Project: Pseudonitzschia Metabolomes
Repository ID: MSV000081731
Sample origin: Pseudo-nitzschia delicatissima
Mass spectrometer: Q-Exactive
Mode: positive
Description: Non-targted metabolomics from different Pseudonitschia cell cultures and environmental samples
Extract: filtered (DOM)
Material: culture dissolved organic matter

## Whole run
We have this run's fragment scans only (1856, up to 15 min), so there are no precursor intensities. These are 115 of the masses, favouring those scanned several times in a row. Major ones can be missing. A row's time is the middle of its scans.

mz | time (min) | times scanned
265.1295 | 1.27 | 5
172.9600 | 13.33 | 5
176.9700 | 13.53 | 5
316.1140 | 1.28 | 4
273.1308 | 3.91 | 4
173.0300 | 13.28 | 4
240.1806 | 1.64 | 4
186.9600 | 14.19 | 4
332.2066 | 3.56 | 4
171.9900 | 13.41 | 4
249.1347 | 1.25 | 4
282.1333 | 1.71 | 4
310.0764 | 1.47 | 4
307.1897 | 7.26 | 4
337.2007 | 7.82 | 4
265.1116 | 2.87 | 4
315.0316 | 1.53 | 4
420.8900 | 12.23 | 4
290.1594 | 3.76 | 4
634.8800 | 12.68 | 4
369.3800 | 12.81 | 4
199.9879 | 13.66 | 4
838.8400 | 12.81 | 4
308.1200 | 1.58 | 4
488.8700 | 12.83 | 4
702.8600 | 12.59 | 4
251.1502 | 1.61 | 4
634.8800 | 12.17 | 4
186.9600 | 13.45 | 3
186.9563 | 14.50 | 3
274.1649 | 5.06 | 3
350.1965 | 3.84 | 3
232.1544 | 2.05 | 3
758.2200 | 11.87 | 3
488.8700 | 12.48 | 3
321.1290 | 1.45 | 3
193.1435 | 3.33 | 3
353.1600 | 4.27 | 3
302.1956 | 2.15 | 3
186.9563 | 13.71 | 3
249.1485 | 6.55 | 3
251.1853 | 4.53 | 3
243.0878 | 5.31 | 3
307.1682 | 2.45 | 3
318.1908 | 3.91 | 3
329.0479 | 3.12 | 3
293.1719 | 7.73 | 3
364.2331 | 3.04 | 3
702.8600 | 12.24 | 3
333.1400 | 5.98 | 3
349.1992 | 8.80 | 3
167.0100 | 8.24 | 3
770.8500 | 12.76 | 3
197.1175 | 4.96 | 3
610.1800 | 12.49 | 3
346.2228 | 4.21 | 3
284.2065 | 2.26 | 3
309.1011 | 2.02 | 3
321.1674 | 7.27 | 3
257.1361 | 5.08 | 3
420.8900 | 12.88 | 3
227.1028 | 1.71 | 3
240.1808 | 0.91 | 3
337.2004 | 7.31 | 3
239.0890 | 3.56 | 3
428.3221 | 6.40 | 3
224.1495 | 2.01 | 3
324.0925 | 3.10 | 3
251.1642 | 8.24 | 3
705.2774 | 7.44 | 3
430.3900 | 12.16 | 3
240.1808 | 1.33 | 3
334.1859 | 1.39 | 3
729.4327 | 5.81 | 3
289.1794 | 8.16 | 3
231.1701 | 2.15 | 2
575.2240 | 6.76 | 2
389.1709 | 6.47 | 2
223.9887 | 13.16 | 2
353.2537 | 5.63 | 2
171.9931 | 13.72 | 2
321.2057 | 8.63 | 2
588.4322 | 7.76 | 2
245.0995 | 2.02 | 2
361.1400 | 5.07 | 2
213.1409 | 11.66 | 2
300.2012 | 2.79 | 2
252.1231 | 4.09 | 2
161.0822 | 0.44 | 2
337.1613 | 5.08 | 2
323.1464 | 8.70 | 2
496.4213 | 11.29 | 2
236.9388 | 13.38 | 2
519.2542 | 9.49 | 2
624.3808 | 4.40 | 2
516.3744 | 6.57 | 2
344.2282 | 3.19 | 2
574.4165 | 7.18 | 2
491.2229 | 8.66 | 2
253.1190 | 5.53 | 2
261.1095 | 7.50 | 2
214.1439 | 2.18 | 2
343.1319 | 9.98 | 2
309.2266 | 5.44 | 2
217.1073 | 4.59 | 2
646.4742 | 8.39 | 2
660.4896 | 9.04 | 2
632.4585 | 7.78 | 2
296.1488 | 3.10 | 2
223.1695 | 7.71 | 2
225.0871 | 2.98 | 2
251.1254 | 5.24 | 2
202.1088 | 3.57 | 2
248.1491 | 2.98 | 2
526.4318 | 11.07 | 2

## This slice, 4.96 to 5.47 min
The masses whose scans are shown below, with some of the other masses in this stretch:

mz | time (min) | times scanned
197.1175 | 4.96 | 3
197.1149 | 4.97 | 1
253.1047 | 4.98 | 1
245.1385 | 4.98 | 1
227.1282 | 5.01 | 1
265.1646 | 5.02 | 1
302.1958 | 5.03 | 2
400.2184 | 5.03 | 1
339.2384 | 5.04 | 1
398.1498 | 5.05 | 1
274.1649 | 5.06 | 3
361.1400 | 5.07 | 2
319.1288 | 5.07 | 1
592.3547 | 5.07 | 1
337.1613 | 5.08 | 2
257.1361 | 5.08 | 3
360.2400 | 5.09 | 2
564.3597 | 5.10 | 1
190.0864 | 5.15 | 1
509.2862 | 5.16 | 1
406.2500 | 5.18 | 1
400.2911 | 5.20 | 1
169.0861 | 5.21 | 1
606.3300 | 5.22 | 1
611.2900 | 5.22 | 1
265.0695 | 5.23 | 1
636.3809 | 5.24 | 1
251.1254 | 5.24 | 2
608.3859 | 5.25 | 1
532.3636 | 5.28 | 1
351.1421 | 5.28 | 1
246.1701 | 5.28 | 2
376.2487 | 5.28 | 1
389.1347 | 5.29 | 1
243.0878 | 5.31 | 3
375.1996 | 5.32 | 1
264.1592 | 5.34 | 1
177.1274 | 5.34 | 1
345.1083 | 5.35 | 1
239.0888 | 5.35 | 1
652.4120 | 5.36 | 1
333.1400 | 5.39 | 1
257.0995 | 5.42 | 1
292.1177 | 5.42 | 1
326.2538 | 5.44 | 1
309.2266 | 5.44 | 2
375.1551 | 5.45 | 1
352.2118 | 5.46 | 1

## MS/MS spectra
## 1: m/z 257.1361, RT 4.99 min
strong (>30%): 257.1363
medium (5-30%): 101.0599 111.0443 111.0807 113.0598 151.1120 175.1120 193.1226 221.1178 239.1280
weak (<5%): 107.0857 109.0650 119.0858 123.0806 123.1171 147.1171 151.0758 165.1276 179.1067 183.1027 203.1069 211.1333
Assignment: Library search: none. No confident formula. Small ions: 147.1171 C11H15+, 119.0858 C9H11+, 107.0857 C8H11+, 101.0599 C5H9O2+.

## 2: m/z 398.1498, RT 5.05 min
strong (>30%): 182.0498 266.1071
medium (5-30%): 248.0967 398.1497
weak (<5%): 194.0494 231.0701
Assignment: Likely 2-Methylthioribosyl-trans-zeatin, CSc1nc(NCC=C(C)CO)c2ncn(C3OC(CO)C(O)C3O)c2n1 (C16H23N5O5S, [M+H]+). (p = 0.71).
Candidates for C16H23N5O5S [M+H]+, with the chance of each:
  2-Methylthioribosyl-trans-zeatin, CSc1nc(NCC=C(C)CO)c2ncn(C3OC(CO)C(O)C3O)c2n1: 0.71
  something else: 0.29
Peak assignments:
  182.0498 = C6H8N5S+
  231.0701 = C11H11N4S+
  248.0967 = C11H14N5S+
  266.1071 = C11H16N5OS+
  398.1497 = precursor

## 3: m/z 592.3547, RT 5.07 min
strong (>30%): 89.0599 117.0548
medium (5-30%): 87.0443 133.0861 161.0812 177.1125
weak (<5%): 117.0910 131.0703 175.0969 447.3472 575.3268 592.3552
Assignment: Likely COC(=O)COCCOCCOCCOCCOCCOCCOCCOCCOCCOCCOCCO (C25H50O14, [M+NH4]+). (p = 0.74). Class: Carboxylic acids and derivatives.
Candidates for C25H50O14 [M+NH4]+, with the chance of each:
  COC(=O)COCCOCCOCCOCCOCCOCCOCCOCCOCCOCCOCCO: 0.74
  something else: 0.26
Peak assignments:
  87.0443 = C4H7O2+
  89.0599 = C4H9O2+
  117.0548 = C5H9O3+
  133.0861 = C6H13O3+
  161.0812 = C7H13O4+
  177.1125 = C8H17O4+
  592.3552 = precursor

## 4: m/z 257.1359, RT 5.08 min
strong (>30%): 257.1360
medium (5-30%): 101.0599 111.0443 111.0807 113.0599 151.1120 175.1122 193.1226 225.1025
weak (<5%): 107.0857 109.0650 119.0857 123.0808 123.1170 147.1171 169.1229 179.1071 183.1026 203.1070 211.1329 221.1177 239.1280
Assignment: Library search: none. No confident formula. Small ions: 147.1171 C11H15+, 119.0857 C9H11+, 107.0857 C8H11+, 101.0599 C5H9O2+.

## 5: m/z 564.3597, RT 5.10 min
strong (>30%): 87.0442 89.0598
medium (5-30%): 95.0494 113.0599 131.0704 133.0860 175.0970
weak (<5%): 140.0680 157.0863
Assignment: Likely dodecaethylene glycol, OCCOCCOCCOCCOCCOCCOCCOCCOCCOCCOCCOCCO (C24H50O13, [M+NH4]+). (p = 0.86). Class: Organooxygen compounds.
Candidates for C24H50O13 [M+NH4]+, with the chance of each:
  dodecaethylene glycol, OCCOCCOCCOCCOCCOCCOCCOCCOCCOCCOCCOCCO: 0.86
  something else: 0.14
Peak assignments:
  87.0442 = C4H7O2+
  89.0598 = C4H9O2+
  95.0494 = C6H7O+
  113.0599 = C6H9O2+
  131.0704 = C6H11O3+
  133.0860 = C6H13O3+
  157.0863 = C8H13O3+
  175.0970 = C8H15O4+

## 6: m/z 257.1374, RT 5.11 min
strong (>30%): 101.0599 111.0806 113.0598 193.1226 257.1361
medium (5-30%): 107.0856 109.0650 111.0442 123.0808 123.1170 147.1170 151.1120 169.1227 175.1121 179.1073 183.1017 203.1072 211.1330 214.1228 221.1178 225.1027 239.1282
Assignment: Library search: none. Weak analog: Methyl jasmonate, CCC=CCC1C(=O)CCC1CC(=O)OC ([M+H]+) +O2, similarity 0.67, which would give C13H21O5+. Tentative formulas, best first: C13H21O5+, score 0.87. The first would be C13H20O5 as [M+H]+. Under C13H21O5+: fragments: 239.1282 C13H19O4+, 221.1178 C13H17O3+, 211.1330 C12H19O3+, 203.1072 C13H15O2+, 193.1226 C12H17O2+, 183.1017 C10H15O3+, 179.1073 C11H15O2+, 175.1121 C12H15O+, 169.1227 C10H17O2+, 151.1120 C10H15O+, 147.1170 C11H15+, 123.1170 C9H15+, 123.0808 C8H11O+, 113.0598 C6H9O2+, 111.0806 C7H11O+, 111.0442 C6H7O2+, 109.0650 C7H9O+, 107.0856 C8H11+, 101.0599 C5H9O2+. Precursor loses H2O to 239.1282, CH2O2 to 211.1330, CH2O2 + H2O to 193.1226, C6H10O4 to 111.0806.

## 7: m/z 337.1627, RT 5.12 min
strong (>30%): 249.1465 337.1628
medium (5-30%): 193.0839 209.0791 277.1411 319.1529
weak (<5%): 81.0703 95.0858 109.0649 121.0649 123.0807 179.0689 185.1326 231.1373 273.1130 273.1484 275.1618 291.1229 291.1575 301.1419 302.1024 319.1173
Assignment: Tentative composition C16H26NaO6+. This scan alone may not settle the call. (p = 0.72).
Peak assignments:
  81.0703 = C6H9+
  95.0858 = C7H11+
  109.0649 = C7H9O+
  121.0649 = C8H9O+
  123.0807 = C8H11O+
  179.0689 = C8H12NaO3+
  185.1326 = C14H17+
  193.0839 = C9H14NaO3+
  209.0791 = C9H14NaO4+
  231.1373 = C15H19O2+
  249.1465 = C13H22NaO3+ (C3H4O3 lost)
  275.1618 = C15H24NaO3+ (CH2O3 lost)
  277.1411 = C14H22NaO4+ (C2H4O2 lost)
  291.1575 = C15H24NaO4+ (CH2O2 lost)
  319.1529 = C16H24NaO5+ (H2O lost)
  337.1628 = precursor

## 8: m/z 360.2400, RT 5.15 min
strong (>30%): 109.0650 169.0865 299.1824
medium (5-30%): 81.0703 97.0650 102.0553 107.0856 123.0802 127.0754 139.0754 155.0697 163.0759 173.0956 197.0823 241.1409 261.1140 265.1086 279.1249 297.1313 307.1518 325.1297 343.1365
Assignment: Tentative composition C18H34NO6+. This scan alone may not settle the call. (p = 0.80).
Peak assignments:
  81.0703 = C6H9+
  97.0650 = C6H9O+
  107.0856 = C8H11+
  109.0650 = C7H9O+
  123.0802 = C8H11O+
  127.0754 = C7H11O2+
  139.0754 = C8H11O2+
  155.0697 = C8H11O3+
  163.0759 = C10H11O2+
  169.0865 = C9H13O3+
  173.0956 = C12H13O+

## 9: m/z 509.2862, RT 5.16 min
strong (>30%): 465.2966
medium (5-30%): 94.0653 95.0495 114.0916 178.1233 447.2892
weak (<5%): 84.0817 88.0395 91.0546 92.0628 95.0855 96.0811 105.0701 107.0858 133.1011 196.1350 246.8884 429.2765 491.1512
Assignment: Tentative composition C26H41N2O8+. (p = 0.53).
Peak assignments:
  94.0653 = C6H8N+
  95.0495 = C6H7O+
  96.0811 = C6H10N+
  105.0701 = C8H9+
  107.0858 = C8H11+
  114.0916 = C6H12NO+
  178.1233 = C11H16NO+
  465.2966 = C25H41N2O6+ (CO2 lost)

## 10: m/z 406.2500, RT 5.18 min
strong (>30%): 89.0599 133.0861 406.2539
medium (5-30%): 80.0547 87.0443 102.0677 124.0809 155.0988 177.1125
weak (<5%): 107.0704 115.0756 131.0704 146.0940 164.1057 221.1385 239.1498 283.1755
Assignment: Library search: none. No confident formula. Small ions: 133.0861 C6H13O3+, 89.0599 C4H9O2+, 87.0443 C4H7O2+. Often a marker: 133.0861 (polyethylene glycol unit), 89.0599 (polyethylene glycol unit); isomers are possible.

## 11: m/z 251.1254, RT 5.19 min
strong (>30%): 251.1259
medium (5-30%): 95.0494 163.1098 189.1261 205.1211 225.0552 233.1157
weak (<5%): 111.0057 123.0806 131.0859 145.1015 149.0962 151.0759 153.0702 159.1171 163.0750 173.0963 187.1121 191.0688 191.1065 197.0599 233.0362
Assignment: C12H20NaO4+; most likely C12H20O4 as [M+Na]+. No structure assigned. (p = 0.78).
Peak assignments:
  95.0494 = C6H7O+
  111.0057 = C3H4NaO3+
  123.0806 = C8H11O+
  131.0859 = C10H11+
  145.1015 = C11H13+
  149.0962 = C10H13O+
  151.0759 = C9H11O2+
  159.1171 = C12H15+
  163.0750 = C10H11O2+
  163.1098 = C9H16NaO+ (C3H4O3 lost)
  173.0963 = C12H13O+
  189.1261 = C11H18NaO+ (CH2O3 lost)
  191.0688 = C9H12NaO3+ (C3H8O lost)
  191.1065 = C12H15O2+
  205.1211 = C11H18NaO2+ (CH2O2 lost)
  233.1157 = C12H18NaO3+ (H2O lost)
  251.1259 = precursor

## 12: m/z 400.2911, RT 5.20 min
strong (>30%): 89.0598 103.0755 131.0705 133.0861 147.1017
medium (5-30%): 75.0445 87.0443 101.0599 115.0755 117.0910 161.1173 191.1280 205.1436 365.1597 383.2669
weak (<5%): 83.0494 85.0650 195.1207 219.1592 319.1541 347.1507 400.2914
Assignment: C18H42NO8+; most likely C18H38O8 as [M+NH4]+. No structure assigned. (p = 0.83).
Peak assignments:
  75.0445 = C3H7O2+
  85.0650 = C5H9O+
  87.0443 = C4H7O2+
  89.0598 = C4H9O2+
  101.0599 = C5H9O2+
  103.0755 = C5H11O2+
  115.0755 = C6H11O2+
  117.0910 = C6H13O2+
  131.0705 = C6H11O3+
  133.0861 = C6H13O3+
  147.1017 = C7H15O3+
  161.1173 = C8H17O3+
  191.1280 = C9H19O4+
  205.1436 = C10H21O4+
  219.1592 = C11H23O4+
  400.2914 = precursor

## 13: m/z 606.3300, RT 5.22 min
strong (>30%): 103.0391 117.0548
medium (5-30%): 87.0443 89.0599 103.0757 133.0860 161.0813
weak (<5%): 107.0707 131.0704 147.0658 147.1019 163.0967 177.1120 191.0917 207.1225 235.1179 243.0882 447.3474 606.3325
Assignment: Likely COC(=O)COCCOCCOCCOCCOCCOCCOCCOCCOCCOCCOCC(=O)O (C25H48O15, [M+NH4]+). (p = 0.71). Class: Carboxylic acids and derivatives.
Candidates for C25H48O15 [M+NH4]+, with the chance of each:
  COC(=O)COCCOCCOCCOCCOCCOCCOCCOCCOCCOCCOCC(=O)O: 0.71
  something else: 0.29
Peak assignments:
  87.0443 = C4H7O2+
  89.0599 = C4H9O2+
  103.0391 = C4H7O3+
  103.0757 = C5H11O2+
  117.0548 = C5H9O3+
  133.0860 = C6H13O3+
  147.0658 = C6H11O4+
  161.0813 = C7H13O4+
  606.3325 = precursor

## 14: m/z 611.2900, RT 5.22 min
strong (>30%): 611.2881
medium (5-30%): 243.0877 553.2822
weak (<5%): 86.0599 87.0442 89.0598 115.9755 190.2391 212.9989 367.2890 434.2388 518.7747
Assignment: [M+Na]+ of C25H48O15; best candidate, uncertain: COC(=O)COCCOCCOCCOCCOCCOCCOCCOCCOCCOCCOCC(=O)O. (p = 0.66). Class: Carboxylic acids and derivatives. This ion alone may not settle the call.
Peak assignments:
  87.0442 = C4H7O2+
  89.0598 = C4H9O2+
  243.0877 = C11H15O6+
  553.2822 = C23H46NaO13+ (C2H2O2 lost)
  611.2881 = precursor

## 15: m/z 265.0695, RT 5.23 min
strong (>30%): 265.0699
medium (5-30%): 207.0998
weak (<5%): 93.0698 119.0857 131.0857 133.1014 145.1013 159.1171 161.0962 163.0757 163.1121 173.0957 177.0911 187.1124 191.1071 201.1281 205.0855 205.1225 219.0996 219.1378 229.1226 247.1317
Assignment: Composition C12H10N4NaO2+; not identified further. This ion alone may not settle the call.

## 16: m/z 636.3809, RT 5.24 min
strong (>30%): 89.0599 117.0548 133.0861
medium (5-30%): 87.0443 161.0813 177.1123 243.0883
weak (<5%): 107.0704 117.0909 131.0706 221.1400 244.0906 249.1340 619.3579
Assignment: Likely COC(=O)COCCOCCOCCOCCOCCOCCOCCOCCOCCOCCOCCOCCO (C27H54O15, [M+NH4]+). (p = 0.73). Class: Carboxylic acids and derivatives.
Candidates for C27H54O15 [M+NH4]+, with the chance of each:
  COC(=O)COCCOCCOCCOCCOCCOCCOCCOCCOCCOCCOCCOCCO: 0.73
  O=C(O)CCOCCOCCOCCOCCOCCOCCOCCOCCOCCOCCOCCOCCO: 0.06
  something else: 0.21
Peak assignments:
  87.0443 = C4H7O2+
  89.0599 = C4H9O2+
  117.0548 = C5H9O3+
  133.0861 = C6H13O3+
  161.0813 = C7H13O4+
  177.1123 = C8H17O4+

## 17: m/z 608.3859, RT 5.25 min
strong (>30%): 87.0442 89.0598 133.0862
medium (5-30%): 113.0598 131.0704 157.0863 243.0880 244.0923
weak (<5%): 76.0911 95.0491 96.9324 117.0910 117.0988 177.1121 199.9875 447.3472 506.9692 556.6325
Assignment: Likely HO-PEG13-OH, OCCOCCOCCOCCOCCOCCOCCOCCOCCOCCOCCOCCOCCO (C26H54O14, [M+NH4]+). (p = 0.78). Class: Organooxygen compounds.
Candidates for C26H54O14 [M+NH4]+, with the chance of each:
  HO-PEG13-OH, OCCOCCOCCOCCOCCOCCOCCOCCOCCOCCOCCOCCOCCO: 0.78
  something else: 0.22
Peak assignments:
  87.0442 = C4H7O2+
  89.0598 = C4H9O2+
  95.0491 = C6H7O+
  113.0598 = C6H9O2+
  117.0910 = C6H13O2+
  131.0704 = C6H11O3+
  133.0862 = C6H13O3+
  157.0863 = C8H13O3+
  177.1121 = C8H17O4+

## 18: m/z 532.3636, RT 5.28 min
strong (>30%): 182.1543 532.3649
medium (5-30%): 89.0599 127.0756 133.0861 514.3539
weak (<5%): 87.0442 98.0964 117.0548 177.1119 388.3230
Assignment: Tentative composition C31H50NO6+. (p = 0.81).
Peak assignments:
  127.0756 = C7H11O2+
  182.1543 = C11H20NO+
  514.3539 = C31H48NO5+ (H2O lost)
  532.3649 = precursor

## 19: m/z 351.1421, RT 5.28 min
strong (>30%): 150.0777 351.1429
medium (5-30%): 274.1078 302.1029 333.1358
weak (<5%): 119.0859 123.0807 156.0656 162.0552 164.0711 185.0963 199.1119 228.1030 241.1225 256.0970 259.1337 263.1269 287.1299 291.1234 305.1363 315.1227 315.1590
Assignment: Tentative composition C18H23O7+. This scan alone may not settle the call. Some main peaks are unassigned, so the spectrum may be mixed.

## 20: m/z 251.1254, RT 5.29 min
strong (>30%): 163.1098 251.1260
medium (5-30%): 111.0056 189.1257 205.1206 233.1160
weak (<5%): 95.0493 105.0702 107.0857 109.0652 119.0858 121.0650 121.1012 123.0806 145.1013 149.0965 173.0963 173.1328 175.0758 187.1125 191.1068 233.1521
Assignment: C12H20NaO4+; most likely C12H20O4 as [M+Na]+. No structure assigned. (p = 0.80).
Peak assignments:
  95.0493 = C6H7O+
  105.0702 = C8H9+
  107.0857 = C8H11+
  109.0652 = C7H9O+
  111.0056 = C3H4NaO3+
  119.0858 = C9H11+
  121.0650 = C8H9O+
  121.1012 = C9H13+
  123.0806 = C8H11O+
  145.1013 = C11H13+
  149.0965 = C10H13O+
  163.1098 = C9H16NaO+ (C3H4O3 lost)
  173.0963 = C12H13O+
  189.1257 = C11H18NaO+ (CH2O3 lost)
  191.1068 = C12H15O2+
  205.1206 = C11H18NaO2+ (CH2O2 lost)
  233.1160 = C12H18NaO3+ (H2O lost)
  251.1260 = precursor

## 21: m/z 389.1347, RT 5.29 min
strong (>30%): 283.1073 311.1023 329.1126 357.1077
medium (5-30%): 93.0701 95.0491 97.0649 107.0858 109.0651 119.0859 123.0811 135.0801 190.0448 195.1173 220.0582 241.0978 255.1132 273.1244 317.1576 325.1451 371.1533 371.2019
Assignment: Tentative composition C19H21N2O7+. (p = 0.61).
Peak assignments:
  93.0701 = C7H9+
  95.0491 = C6H7O+
  97.0649 = C6H9O+
  107.0858 = C8H11+
  109.0651 = C7H9O+
  119.0859 = C9H11+
  123.0811 = C8H11O+
  135.0801 = C9H11O+
  195.1173 = C15H15+
  241.0978 = C14H13N2O2+
  255.1132 = C15H15N2O2+
  273.1244 = C15H17N2O3+
  283.1073 = C16H15N2O3+
  311.1023 = C17H15N2O4+ (C2H6O3 lost)
  329.1126 = C17H17N2O5+ (C2H4O2 lost)
  357.1077 = C18H17N2O6+ (CH4O lost)

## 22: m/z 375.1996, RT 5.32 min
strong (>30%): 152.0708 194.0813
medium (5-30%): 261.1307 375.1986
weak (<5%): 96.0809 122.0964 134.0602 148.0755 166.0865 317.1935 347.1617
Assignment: Composition C16H32NaO8+; not identified further. This scan alone may not settle the call. Some main peaks are unassigned, so the spectrum may be mixed.

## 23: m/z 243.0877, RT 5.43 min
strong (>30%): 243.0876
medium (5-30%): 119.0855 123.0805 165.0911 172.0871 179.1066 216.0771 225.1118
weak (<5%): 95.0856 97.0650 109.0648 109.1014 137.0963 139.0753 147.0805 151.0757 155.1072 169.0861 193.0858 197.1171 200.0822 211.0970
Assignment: Likely lumichrome, Cc1cc2nc3[nH]c(=O)[nH]c(=O)c3nc2cc1C or a close isomer (C12H10N4O2, [M+H]+).

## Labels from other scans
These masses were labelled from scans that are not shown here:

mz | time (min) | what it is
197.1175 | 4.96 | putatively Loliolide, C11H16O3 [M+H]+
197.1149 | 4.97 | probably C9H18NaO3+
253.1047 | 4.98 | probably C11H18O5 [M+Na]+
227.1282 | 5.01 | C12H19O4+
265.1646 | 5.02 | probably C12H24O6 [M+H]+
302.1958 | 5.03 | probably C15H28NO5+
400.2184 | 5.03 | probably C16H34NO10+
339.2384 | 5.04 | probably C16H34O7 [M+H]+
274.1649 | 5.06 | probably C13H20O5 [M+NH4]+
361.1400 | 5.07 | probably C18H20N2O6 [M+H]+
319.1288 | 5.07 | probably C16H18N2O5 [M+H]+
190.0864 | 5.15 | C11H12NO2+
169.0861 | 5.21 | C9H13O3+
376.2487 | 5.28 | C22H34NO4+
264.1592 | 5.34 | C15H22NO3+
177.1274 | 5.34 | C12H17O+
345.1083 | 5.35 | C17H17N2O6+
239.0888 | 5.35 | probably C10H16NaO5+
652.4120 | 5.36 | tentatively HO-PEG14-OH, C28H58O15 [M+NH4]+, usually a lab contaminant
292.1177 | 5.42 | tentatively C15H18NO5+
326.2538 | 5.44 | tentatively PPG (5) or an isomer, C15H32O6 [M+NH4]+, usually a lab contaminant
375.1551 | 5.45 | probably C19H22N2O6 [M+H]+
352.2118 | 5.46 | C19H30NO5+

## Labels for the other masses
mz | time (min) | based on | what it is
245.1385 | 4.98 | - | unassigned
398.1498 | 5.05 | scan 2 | likely 2-Methylthioribosyl-trans-zeatin, C16H23N5O5S [M+H]+
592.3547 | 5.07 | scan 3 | likely COC(=O)COCCOCCOCCOCCOCCOCCOCCOCCOCCOCCOCCO, C25H50O14 [M+NH4]+, usually a lab contaminant
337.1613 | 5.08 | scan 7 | tentatively C16H26NaO6+
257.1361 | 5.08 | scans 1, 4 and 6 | unassigned
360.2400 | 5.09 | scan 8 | tentatively C18H34NO6+
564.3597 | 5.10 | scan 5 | likely dodecaethylene glycol, C24H50O13 [M+NH4]+, usually a lab contaminant
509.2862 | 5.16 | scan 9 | tentatively C26H41N2O8+
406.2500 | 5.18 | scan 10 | unassigned
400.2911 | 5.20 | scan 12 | probably C18H38O8 [M+NH4]+
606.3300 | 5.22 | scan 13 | likely COC(=O)COCCOCCOCCOCCOCCOCCOCCOCCOCCOCCOCC(=O)O, C25H48O15 [M+NH4]+, usually a lab contaminant
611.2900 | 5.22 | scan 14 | tentatively COC(=O)COCCOCCOCCOCCOCCOCCOCCOCCOCCOCCOCC(=O)O, C25H48O15 [M+Na]+, usually a lab contaminant
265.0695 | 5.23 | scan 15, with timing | probably [M+Na]+ of the molecule that gives 243.0878 (likely lumichrome or an isomer)
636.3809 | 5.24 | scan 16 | likely COC(=O)COCCOCCOCCOCCOCCOCCOCCOCCOCCOCCOCCOCCO, C27H54O15 [M+NH4]+, usually a lab contaminant
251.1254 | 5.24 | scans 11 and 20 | probably C12H20O4 [M+Na]+
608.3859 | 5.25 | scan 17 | likely HO-PEG13-OH, C26H54O14 [M+NH4]+, usually a lab contaminant
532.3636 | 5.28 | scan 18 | tentatively C31H50NO6+
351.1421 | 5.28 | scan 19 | tentatively C18H23O7+ (the spectrum may be mixed)
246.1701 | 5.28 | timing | probably [M+NH4]+ of the molecule that gives 251.1254 (C12H20O4)
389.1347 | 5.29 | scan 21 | tentatively C19H21N2O7+
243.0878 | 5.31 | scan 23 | likely lumichrome or an isomer, C12H10N4O2 [M+H]+
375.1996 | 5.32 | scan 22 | probably C16H32NaO8+ (the spectrum may be mixed)
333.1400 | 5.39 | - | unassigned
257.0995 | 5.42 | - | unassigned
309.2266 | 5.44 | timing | probably [M+H]+ of the molecule that gives 326.2538 (tentatively PPG (5) or an isomer), usually a lab contaminant

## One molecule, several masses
- At 5.24 min, 2 masses probably come from one molecule, C12H20O4: 251.1254 [M+Na]+ and 246.1701 [M+NH4]+.
- At 5.31 min, 2 masses probably come from one molecule, likely lumichrome or an isomer (C12H10N4O2): 243.0878 [M+H]+ and 265.0695 [M+Na]+.
- At 5.44 min, 2 masses probably come from one molecule, tentatively PPG (5) or an isomer (C15H32O6), usually a lab contaminant: 326.2538 [M+NH4]+ and 309.2266 [M+H]+.